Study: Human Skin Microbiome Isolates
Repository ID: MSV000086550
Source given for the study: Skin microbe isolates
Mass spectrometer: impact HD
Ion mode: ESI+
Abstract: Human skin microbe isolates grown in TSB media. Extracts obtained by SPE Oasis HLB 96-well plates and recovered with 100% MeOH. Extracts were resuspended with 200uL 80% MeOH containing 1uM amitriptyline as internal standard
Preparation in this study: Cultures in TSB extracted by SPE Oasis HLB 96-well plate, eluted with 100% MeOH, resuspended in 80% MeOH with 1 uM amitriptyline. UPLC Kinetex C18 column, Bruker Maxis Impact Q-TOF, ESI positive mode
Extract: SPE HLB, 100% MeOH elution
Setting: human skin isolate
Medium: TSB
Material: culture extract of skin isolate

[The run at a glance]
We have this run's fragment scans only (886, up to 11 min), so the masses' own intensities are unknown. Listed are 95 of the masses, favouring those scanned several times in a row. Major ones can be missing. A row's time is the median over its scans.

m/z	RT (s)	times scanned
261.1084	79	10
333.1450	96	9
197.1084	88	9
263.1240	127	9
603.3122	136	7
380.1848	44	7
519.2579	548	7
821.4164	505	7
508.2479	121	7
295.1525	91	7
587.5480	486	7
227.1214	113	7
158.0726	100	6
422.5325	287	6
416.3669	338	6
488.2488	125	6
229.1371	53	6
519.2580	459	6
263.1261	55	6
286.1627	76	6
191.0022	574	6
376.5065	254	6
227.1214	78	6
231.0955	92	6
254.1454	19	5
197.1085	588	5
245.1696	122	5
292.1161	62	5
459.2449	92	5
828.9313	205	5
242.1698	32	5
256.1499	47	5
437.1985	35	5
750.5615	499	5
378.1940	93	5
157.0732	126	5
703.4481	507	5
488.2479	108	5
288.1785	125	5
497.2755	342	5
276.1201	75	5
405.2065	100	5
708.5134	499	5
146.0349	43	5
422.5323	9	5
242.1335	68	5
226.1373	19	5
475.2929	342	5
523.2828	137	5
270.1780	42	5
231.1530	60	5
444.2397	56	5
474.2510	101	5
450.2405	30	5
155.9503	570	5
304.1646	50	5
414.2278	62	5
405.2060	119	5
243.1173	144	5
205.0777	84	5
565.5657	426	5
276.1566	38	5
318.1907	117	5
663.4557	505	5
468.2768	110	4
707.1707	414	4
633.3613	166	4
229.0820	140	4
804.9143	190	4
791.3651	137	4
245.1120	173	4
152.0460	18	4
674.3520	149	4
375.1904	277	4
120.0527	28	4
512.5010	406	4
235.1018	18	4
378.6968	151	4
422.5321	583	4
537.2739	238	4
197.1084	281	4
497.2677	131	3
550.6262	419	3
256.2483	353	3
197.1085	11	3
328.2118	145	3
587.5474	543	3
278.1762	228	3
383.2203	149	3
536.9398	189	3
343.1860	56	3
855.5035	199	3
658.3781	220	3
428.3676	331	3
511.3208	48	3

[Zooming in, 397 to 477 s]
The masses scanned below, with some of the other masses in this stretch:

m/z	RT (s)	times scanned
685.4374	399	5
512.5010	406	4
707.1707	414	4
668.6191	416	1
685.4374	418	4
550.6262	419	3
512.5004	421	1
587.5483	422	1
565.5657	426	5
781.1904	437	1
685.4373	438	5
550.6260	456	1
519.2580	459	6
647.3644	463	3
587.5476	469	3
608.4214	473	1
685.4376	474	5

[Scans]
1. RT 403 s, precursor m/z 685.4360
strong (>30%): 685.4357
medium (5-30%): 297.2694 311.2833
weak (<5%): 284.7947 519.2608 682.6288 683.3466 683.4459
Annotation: Tentative composition C42H63NaO4P+. This scan alone may not settle the call.

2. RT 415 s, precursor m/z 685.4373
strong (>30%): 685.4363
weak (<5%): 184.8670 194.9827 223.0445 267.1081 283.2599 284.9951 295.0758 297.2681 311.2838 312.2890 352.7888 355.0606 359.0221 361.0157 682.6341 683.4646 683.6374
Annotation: Composition C42H63NaO4P+; not identified further. This ion alone may not settle the call.

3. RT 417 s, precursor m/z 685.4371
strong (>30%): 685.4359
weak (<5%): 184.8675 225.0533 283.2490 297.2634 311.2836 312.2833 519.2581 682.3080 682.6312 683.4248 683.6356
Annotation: Composition C42H63NaO4P+; not identified further. This ion alone may not settle the call.

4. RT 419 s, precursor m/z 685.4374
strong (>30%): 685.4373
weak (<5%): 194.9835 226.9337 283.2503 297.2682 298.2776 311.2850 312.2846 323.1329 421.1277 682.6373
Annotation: Composition C42H63NaO4P+; not identified further. This ion alone may not settle the call.

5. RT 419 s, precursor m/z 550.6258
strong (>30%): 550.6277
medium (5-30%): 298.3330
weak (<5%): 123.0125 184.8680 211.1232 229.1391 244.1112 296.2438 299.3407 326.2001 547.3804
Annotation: Reads as inorganic or metal-containing ion. This scan alone may not settle the call.

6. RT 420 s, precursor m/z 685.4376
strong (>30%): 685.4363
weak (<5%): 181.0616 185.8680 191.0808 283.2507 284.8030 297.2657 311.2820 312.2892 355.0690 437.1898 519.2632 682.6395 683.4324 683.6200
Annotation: Composition C42H63NaO4P+; not identified further. This ion alone may not settle the call.

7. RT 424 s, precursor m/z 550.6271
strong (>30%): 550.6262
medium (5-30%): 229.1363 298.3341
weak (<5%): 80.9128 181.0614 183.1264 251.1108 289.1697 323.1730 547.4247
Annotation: Reads as inorganic or metal-containing ion. This scan alone may not settle the call.

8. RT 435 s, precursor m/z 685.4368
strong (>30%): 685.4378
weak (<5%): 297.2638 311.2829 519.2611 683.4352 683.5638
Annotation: Tentative composition C37H67O7P2+. This scan alone may not settle the call.

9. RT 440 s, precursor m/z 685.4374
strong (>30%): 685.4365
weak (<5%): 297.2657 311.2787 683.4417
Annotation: Tentative composition C37H67O7P2+. This scan alone may not settle the call.

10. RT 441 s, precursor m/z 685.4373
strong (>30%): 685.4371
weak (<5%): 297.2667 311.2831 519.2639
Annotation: Tentative composition C37H67O7P2+. This scan alone may not settle the call.

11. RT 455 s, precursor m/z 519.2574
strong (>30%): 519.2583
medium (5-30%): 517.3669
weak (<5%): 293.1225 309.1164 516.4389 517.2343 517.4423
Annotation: Tentative composition C27H34F3N4O3+. This scan alone may not settle the call.

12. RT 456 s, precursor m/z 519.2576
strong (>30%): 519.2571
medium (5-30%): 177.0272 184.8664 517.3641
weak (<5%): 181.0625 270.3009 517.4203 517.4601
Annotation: Tentative composition C27H34F3N4O3+. This scan alone may not settle the call.

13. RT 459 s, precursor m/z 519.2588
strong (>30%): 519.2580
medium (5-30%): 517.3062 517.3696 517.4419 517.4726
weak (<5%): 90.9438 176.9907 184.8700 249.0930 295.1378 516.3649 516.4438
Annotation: Tentative composition C27H34F3N4O3+. This scan alone may not settle the call.

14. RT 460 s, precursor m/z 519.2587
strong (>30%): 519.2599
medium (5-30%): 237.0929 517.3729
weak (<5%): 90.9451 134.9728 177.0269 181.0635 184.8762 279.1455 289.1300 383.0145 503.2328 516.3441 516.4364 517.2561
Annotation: Tentative composition C27H34F3N4O3+. This scan alone may not settle the call.

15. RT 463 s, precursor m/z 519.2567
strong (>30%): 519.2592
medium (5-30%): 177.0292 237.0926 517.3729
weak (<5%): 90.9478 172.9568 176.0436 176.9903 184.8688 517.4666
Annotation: Tentative composition C27H34F3N4O3+. This scan alone may not settle the call.

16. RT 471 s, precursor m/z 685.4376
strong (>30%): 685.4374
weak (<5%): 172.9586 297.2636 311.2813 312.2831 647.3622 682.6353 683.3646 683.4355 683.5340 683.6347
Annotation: Composition C42H63NaO4P+; not identified further. This ion alone may not settle the call.

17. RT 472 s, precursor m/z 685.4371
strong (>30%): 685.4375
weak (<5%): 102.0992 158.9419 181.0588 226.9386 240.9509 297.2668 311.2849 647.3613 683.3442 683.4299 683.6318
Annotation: Composition C42H63NaO4P+; not identified further. This ion alone may not settle the call.

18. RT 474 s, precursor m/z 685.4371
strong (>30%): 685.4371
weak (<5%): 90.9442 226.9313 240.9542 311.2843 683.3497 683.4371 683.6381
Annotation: Composition C42H63NaO4P+; not identified further. This ion alone may not settle the call.

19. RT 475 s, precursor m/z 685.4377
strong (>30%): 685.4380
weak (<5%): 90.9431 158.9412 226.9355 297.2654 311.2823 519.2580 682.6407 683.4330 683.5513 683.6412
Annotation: Composition C42H63NaO4P+; not identified further. This ion alone may not settle the call.

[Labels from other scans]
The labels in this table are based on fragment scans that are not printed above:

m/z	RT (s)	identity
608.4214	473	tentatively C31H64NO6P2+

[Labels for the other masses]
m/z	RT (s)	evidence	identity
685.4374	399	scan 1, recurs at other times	tentatively C42H63NaO4P+ (perhaps background, or a peak's tail)
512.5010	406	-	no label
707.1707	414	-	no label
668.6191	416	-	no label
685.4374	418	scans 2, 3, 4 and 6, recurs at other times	probably C42H63NaO4P+ (perhaps background, or a peak's tail)
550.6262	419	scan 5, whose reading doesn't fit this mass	no label
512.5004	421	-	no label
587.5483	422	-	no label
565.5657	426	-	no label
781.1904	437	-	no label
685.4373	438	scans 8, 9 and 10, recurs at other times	tentatively C37H67O7P2+ (perhaps background, or a peak's tail)
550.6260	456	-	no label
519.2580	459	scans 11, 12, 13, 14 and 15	tentatively C27H34F3N4O3+
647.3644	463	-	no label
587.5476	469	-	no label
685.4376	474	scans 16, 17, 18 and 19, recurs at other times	probably C42H63NaO4P+ (perhaps background, or a peak's tail)